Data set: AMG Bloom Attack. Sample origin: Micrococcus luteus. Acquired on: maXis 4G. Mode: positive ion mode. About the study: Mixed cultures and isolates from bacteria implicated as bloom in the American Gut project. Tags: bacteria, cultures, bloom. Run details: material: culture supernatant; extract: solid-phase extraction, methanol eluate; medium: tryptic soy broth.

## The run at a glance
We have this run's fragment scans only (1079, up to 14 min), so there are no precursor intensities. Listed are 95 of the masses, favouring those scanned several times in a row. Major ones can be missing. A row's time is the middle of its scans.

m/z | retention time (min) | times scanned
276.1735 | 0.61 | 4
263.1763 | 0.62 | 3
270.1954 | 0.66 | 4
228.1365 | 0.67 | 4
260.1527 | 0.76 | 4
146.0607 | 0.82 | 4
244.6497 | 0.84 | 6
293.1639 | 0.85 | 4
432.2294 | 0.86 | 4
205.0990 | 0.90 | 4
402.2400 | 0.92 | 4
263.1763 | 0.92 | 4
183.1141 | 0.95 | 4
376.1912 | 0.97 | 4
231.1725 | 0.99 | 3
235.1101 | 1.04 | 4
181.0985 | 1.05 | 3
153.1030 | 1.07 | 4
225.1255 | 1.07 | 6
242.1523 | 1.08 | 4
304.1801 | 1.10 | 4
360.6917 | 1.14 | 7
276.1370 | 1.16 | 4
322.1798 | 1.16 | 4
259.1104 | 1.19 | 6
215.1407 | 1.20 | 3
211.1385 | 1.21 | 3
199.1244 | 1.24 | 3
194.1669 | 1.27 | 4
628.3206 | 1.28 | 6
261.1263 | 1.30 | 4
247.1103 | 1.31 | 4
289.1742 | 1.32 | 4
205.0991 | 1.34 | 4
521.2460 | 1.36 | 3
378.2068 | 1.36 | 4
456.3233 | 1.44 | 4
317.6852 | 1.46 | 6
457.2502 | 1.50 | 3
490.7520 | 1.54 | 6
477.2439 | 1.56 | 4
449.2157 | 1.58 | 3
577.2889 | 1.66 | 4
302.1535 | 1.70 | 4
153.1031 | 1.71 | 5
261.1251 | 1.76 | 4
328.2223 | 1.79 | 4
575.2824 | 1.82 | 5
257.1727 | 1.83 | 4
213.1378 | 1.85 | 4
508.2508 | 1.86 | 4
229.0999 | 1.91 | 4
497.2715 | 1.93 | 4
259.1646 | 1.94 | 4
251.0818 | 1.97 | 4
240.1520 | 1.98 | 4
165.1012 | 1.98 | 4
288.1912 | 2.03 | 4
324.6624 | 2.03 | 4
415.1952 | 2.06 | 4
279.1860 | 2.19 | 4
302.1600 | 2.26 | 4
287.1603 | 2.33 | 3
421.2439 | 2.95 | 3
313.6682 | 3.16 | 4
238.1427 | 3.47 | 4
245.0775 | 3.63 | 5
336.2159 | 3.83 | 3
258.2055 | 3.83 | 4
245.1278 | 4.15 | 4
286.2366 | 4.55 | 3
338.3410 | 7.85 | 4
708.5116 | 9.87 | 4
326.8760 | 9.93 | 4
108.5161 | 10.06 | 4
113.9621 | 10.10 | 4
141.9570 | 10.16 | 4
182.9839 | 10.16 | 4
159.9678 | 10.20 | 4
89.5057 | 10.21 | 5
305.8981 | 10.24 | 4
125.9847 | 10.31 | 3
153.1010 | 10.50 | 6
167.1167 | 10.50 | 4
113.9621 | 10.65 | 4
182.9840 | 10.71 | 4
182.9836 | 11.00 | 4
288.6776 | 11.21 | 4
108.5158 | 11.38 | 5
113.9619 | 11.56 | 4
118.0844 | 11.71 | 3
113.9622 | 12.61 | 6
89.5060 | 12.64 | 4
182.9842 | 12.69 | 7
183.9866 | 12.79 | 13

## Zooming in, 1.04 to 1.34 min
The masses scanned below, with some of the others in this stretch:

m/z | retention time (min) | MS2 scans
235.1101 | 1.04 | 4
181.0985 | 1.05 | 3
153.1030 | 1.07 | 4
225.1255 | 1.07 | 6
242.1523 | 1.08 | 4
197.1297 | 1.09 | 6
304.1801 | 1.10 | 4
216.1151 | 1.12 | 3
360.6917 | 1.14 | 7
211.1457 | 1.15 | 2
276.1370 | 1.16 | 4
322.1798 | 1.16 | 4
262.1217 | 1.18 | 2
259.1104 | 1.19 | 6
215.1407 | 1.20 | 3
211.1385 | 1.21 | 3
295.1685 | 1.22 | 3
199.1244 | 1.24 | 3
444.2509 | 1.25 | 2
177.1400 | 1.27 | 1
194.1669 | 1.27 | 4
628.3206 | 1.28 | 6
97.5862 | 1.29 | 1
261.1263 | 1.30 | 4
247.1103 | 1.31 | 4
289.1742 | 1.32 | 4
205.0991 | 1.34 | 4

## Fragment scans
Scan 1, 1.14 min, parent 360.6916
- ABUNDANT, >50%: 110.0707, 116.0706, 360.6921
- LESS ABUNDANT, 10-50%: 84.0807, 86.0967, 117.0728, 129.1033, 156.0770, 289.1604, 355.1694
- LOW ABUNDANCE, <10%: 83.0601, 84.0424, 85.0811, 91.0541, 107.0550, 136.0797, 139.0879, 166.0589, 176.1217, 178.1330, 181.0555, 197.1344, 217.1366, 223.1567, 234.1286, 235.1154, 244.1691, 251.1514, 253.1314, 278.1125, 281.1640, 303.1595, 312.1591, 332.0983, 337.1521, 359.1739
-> Fragments with one fitting formula: 139.0879 C7H11N2O+, 129.1033 C6H13N2O+, 116.0706 C5H10NO2+, 86.0967 C5H12N+, 84.0807 C5H10N+.

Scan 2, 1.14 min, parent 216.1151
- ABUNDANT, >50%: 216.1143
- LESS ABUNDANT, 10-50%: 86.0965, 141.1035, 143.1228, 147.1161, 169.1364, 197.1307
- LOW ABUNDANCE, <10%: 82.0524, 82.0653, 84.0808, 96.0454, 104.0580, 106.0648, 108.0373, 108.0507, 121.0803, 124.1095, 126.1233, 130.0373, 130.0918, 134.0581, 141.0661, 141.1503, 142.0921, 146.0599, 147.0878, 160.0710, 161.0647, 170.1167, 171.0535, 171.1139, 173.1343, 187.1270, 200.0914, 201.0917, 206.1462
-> Fragments with one fitting formula: 96.0454 C5H6NO+, 86.0965 C5H12N+, 84.0808 C5H10N+, 82.0653 C5H8N+.

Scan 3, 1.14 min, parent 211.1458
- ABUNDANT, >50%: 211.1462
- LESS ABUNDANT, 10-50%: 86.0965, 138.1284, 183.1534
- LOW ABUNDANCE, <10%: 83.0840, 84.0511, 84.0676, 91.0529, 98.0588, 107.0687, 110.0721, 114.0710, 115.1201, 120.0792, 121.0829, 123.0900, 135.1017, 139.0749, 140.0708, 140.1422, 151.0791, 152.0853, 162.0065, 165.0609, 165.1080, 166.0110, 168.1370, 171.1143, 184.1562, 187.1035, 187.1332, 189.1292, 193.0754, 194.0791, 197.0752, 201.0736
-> Fragments with one fitting formula: 138.1284 C9H16N+, 86.0965 C5H12N+, 83.0840 C6H11+.

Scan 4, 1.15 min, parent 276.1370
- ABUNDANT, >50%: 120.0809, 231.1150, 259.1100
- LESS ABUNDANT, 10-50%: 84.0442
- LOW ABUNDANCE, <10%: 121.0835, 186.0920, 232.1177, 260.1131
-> The ion is C14H18N3O3+.

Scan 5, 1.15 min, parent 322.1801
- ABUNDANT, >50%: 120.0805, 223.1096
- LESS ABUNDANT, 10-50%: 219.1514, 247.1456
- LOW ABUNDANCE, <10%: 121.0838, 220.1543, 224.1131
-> [M+H]+ of C16H23N3O4; probably Val-Phe-Gly, CC(C)C(N)C(=O)NC(Cc1ccccc1)C(=O)NCC(=O)O or a near isomer. (p = 0.79). Likely class: Polypeptides.
Fragment ions: 120.0805: C8H10N+; 247.1456: C14H19N2O2+

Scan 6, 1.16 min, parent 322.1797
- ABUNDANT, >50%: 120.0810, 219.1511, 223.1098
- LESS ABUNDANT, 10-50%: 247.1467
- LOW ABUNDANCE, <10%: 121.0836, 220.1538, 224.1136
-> [M+H]+ of C16H23N3O4; probably Val-Phe-Gly, CC(C)C(N)C(=O)NC(Cc1ccccc1)C(=O)NCC(=O)O or a near isomer. (p = 0.79). Likely class: Polypeptides.
Fragment ions: 120.0810: C8H10N+

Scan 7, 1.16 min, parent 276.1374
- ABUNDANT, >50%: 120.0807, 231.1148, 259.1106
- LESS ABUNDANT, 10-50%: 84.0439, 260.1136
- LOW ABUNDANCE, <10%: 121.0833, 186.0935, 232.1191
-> The ion is C14H18N3O3+.

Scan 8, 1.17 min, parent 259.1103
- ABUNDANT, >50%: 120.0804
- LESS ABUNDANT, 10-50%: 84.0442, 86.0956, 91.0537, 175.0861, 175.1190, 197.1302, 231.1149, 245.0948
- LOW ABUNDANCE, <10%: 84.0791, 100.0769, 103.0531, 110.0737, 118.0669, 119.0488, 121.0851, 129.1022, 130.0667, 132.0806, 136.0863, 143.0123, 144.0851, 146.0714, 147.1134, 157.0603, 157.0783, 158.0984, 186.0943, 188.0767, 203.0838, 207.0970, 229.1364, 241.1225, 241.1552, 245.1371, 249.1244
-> Tentative composition C14H15N2O3+. (p = 0.64).
Fragment ions: 84.0442: C4H6NO+; 84.0791: C5H10N+; 91.0537: C7H7+; 100.0769: C5H10NO+; 103.0531: C8H7+; 119.0488: C8H7O+; 120.0804: C8H10N+; 132.0806: C9H10N+; 157.0603: C6H9N2O3+; 175.0861: C10H11N2O+

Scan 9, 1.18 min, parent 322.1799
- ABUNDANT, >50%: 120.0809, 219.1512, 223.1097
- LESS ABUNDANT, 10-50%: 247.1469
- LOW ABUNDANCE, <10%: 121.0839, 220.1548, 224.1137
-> [M+H]+ of C16H23N3O4; probably Val-Phe-Gly, CC(C)C(N)C(=O)NC(Cc1ccccc1)C(=O)NCC(=O)O or a near isomer. (p = 0.79). Likely class: Polypeptides.
Fragment ions: 120.0809: C8H10N+

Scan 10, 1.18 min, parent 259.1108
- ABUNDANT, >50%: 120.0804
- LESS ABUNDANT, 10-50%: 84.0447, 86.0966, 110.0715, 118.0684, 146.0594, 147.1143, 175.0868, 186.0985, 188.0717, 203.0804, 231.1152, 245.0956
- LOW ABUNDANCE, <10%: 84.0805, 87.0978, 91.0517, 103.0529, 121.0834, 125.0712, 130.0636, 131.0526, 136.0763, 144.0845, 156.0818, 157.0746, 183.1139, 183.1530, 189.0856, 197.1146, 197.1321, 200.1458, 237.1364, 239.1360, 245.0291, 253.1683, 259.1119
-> Tentative composition C14H15N2O3+. A better scan would help confirm this. (p = 0.66).
Fragment ions: 84.0447: C4H6NO+; 84.0805: C5H10N+; 103.0529: C8H7+; 120.0804: C8H10N+; 125.0712: C6H9N2O+; 130.0636: C9H8N+; 136.0763: C8H10NO+; 146.0594: C9H8NO+; 156.0818: C11H10N+; 157.0746: C10H9N2+; 175.0868: C10H11N2O+; 188.0717: C11H10NO2+; 203.0804: C11H11N2O2+

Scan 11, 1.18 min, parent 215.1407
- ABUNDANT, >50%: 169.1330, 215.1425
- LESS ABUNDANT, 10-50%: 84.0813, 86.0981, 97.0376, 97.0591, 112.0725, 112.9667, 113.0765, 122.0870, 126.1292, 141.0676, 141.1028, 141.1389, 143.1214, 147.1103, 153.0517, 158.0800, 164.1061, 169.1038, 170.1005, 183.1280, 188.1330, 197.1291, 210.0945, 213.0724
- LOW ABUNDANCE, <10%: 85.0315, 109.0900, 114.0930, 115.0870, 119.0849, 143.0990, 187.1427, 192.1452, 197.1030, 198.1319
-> Neutral losses: H2O to 197.1291, C2H2O3 to 141.1389, C5H7NO3 to 86.0981. Fragments with one fitting formula: 141.1389 C8H17N2+, 115.0870 C5H11N2O+, 84.0813 C5H10N+.

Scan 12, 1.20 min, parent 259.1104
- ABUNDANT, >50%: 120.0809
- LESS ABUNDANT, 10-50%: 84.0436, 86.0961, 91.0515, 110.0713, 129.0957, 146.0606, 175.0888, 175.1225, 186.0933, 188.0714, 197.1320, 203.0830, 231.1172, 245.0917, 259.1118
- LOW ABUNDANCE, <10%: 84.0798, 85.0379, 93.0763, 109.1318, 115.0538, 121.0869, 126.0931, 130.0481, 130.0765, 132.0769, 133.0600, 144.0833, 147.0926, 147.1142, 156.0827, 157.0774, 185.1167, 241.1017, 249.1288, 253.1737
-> Tentative composition C14H15N2O3+. (p = 0.64).
Fragment ions: 84.0436: C4H6NO+; 84.0798: C5H10N+; 85.0379: C3H5N2O+; 91.0515: C2H7N2O2+; 115.0538: C9H7+; 120.0809: C8H10N+; 130.0481: C5H8NO3+; 133.0600: C4H9N2O3+; 146.0606: C9H8NO+; 147.0926: C9H11N2+; 175.1225: C11H15N2+; 188.0714: C11H10NO2+; 203.0830: C11H11N2O2+; 245.0917: C13H13N2O3+

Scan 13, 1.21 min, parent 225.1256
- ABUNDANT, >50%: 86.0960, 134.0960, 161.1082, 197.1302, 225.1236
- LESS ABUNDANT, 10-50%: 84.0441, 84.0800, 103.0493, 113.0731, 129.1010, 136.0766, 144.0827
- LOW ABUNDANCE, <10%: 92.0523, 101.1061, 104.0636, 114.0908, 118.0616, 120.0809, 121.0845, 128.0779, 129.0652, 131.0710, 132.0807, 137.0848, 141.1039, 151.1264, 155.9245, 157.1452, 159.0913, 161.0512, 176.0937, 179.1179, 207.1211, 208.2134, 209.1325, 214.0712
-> C11H17N2O3+; most likely C11H16N2O3 as [M+H]+. No structure assigned. (p = 0.74). Likely class: Carboxylic acids and derivatives.
Fragment ions: 84.0441: C4H6NO+; 84.0800: C5H10N+; 86.0960: C5H12N+; 101.1061: C5H13N2+; 103.0493: C3H7N2O2+; 114.0908: C6H12NO+; 120.0809: C8H10N+; 121.0845: C5H13O3+; 129.0652: C5H9N2O2+; 129.1010: C6H13N2O+; 131.0710: C6H11O3+; 132.0807: C9H10N+; 134.0960: C9H12N+; 136.0766: C8H10NO+; 159.0913: C10H11N2+; 161.1082: C10H13N2+; 179.1179: C10H15N2O+; 225.1236: C11H17N2O3+ precursor

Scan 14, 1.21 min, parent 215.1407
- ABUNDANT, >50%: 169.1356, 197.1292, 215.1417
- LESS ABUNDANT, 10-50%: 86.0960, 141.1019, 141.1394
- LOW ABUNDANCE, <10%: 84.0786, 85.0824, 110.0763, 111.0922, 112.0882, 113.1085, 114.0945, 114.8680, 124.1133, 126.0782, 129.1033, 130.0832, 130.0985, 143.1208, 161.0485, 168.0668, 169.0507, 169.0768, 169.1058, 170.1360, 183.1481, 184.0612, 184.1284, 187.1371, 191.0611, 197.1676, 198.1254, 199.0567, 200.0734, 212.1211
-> Neutral losses: H2O to 197.1292, CH2O2 to 169.1356, C2H2O3 to 141.1394. Fragments with one fitting formula: 141.1394 C8H17N2+, 129.1033 C6H13N2O+, 124.1133 C8H14N+, 111.0922 C6H11N2+, 86.0960 C5H12N+.

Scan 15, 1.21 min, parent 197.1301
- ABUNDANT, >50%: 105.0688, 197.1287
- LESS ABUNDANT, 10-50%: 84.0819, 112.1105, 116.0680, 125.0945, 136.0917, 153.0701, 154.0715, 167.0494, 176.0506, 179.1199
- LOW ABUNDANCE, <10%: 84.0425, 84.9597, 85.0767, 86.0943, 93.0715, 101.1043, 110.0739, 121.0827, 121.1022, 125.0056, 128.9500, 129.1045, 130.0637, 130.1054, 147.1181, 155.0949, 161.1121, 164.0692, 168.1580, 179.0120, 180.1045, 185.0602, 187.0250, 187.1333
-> Tentative composition C10H17N2O2+. A better scan would help confirm this.

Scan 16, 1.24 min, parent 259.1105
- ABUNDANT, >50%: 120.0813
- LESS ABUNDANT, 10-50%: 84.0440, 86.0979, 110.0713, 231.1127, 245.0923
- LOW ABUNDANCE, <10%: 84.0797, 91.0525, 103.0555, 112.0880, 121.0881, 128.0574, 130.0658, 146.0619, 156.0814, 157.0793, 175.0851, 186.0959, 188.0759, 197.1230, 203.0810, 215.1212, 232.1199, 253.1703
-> Tentative composition C14H15N2O3+. A better scan would help confirm this. (p = 0.69).
Fragment ions: 84.0440: C4H6NO+; 84.0797: C5H10N+; 91.0525: C7H7+; 103.0555: C8H7+; 120.0813: C8H10N+; 130.0658: C9H8N+; 175.0851: C10H11N2O+; 231.1127: C13H15N2O2+; 245.0923: C13H13N2O3+

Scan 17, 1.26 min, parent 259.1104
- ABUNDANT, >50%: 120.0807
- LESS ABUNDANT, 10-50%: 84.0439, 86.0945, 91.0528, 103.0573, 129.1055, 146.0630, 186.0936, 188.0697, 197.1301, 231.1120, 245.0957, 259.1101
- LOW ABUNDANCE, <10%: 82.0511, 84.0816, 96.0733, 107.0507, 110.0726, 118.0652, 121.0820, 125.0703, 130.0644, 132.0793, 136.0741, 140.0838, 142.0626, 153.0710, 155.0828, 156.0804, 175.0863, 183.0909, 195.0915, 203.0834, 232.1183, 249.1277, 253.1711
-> Tentative composition C14H15N2O3+. (p = 0.64).
Fragment ions: 84.0439: C4H6NO+; 84.0816: C5H10N+; 91.0528: C7H7+; 118.0652: C8H8N+; 120.0807: C8H10N+; 125.0703: C6H9N2O+; 130.0644: C9H8N+; 132.0793: C9H10N+; 136.0741: C8H10NO+; 153.0710: C12H9+; 155.0828: C7H11N2O2+; 156.0804: C11H10N+; 175.0863: C10H11N2O+; 188.0697: C11H10NO2+; 195.0915: C13H11N2+; 231.1120: C13H15N2O2+; 259.1101: C14H15N2O3+ precursor

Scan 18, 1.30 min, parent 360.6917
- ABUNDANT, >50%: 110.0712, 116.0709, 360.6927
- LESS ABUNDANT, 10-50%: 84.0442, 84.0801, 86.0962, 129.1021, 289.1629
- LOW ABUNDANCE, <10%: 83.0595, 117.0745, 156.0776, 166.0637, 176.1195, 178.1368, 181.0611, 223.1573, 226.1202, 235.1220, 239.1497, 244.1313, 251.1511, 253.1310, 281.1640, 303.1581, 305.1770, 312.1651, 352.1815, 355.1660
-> Fragments with one fitting formula: 116.0709 C5H10NO2+, 86.0962 C5H12N+, 84.0801 C5H10N+.

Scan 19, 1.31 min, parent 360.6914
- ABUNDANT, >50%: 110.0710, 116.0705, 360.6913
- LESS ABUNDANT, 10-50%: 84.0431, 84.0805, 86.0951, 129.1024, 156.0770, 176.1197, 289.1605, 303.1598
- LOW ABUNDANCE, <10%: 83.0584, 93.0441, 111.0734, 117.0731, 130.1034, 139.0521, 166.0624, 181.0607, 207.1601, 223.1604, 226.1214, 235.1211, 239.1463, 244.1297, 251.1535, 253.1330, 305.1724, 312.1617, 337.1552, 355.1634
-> Fragments with one fitting formula: 116.0705 C5H10NO2+, 86.0951 C5H12N+, 84.0805 C5H10N+.

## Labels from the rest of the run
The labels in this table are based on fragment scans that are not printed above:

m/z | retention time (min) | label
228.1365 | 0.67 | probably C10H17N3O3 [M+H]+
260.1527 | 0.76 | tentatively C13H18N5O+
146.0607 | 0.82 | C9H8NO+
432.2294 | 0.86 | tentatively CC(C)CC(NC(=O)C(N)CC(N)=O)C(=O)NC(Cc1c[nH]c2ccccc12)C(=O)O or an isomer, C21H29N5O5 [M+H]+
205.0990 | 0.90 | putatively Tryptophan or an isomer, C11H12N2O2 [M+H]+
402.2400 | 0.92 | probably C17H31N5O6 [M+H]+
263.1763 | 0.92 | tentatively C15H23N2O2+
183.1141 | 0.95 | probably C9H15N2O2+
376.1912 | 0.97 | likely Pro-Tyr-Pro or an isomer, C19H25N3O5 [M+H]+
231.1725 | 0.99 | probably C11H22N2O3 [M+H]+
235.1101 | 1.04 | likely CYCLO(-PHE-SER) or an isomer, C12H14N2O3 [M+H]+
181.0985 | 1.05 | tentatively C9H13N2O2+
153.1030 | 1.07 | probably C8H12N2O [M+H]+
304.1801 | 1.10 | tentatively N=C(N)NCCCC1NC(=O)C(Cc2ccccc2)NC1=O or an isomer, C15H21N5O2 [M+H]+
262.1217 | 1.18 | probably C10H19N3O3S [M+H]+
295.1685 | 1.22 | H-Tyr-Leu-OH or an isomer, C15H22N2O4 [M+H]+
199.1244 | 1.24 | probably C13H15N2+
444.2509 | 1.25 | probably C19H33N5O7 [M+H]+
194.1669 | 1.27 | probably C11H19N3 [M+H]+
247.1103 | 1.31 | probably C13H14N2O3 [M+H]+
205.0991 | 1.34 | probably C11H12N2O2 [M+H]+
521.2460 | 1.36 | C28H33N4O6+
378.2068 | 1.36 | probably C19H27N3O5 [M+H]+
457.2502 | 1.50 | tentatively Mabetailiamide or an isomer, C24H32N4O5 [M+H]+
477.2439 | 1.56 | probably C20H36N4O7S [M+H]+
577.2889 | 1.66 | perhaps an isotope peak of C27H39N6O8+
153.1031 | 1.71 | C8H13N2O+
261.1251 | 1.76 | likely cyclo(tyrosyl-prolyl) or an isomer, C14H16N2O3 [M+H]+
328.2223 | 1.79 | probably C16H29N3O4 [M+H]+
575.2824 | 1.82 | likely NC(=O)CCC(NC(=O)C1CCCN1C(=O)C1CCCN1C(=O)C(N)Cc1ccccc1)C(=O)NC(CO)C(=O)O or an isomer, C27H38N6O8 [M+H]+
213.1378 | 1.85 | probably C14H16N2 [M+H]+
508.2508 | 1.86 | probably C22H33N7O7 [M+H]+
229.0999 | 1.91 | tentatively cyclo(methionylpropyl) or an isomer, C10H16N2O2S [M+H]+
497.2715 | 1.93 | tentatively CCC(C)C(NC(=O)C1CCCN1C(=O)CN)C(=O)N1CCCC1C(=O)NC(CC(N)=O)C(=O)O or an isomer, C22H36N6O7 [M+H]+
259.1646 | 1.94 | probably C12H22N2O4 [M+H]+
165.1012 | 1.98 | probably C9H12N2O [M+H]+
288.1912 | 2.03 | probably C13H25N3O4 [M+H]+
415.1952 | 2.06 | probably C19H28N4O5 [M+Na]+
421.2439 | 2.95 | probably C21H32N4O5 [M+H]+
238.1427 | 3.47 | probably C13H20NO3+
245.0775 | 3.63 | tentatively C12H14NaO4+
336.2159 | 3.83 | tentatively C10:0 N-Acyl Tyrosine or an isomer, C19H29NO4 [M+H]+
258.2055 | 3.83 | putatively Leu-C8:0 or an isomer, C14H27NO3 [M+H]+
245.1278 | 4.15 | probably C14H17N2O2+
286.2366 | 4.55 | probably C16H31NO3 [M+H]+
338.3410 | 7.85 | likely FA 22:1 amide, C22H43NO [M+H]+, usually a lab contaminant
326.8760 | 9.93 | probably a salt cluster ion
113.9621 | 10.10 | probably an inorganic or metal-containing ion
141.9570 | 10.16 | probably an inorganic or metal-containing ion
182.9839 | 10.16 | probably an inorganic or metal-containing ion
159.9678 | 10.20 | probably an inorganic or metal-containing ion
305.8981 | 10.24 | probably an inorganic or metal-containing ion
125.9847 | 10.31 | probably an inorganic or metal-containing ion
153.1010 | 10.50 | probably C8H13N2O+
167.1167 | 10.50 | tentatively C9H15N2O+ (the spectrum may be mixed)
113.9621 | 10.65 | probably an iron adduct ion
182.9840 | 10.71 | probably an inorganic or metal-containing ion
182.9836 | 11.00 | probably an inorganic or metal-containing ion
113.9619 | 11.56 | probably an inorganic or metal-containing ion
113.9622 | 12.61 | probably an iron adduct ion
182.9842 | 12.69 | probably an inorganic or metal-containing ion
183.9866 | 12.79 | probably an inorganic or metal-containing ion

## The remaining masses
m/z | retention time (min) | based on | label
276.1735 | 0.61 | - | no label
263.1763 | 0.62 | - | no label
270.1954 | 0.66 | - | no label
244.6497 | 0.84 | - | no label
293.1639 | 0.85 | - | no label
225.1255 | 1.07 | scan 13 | probably C11H16N2O3 [M+H]+
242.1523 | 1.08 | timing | probably [M+NH4]+ of the molecule that gives 225.1255 (C11H16N2O3)
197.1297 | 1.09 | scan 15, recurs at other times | tentatively C10H17N2O2+ (perhaps background, or a peak's tail)
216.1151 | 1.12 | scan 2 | no label
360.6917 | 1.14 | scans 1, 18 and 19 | no label
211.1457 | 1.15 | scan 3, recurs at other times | no label (perhaps background, or a peak's tail)
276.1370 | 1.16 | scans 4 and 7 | probably C14H18N3O3+
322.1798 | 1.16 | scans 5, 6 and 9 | likely Val-Phe-Gly or an isomer, C16H23N3O4 [M+H]+
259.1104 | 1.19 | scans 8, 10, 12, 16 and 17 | tentatively C14H15N2O3+
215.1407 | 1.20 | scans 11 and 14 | no label
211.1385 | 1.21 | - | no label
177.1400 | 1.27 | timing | probably [M+H-NH3]+ of the molecule that gives 194.1669 (C11H19N3)
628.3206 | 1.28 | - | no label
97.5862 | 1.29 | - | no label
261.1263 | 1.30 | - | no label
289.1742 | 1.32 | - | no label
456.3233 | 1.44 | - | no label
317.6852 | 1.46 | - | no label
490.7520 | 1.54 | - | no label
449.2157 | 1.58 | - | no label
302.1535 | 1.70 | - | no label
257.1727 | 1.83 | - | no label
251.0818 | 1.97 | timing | probably [M+Na]+ of the molecule that gives 229.0999 (tentatively cyclo(methionylpropyl) or an isomer)
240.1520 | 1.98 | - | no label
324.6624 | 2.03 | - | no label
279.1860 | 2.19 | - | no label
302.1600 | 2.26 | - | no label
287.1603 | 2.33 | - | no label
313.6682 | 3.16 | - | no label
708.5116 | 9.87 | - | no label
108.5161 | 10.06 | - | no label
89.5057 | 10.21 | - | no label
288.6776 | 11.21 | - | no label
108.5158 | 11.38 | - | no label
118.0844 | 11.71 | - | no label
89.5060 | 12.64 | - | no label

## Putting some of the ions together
- At 1.07 min, 2 masses probably come from one molecule, C11H16N2O3: 225.1255 [M+H]+ and 242.1523 [M+NH4]+.
- At 1.27 min, 2 masses probably come from one molecule, C11H19N3: 194.1669 [M+H]+ and 177.1400 [M+H-NH3]+.
- At 1.91 min, 2 masses probably come from one molecule, tentatively cyclo(methionylpropyl) or an isomer (C10H16N2O2S): 229.0999 [M+H]+ and 251.0818 [M+Na]+.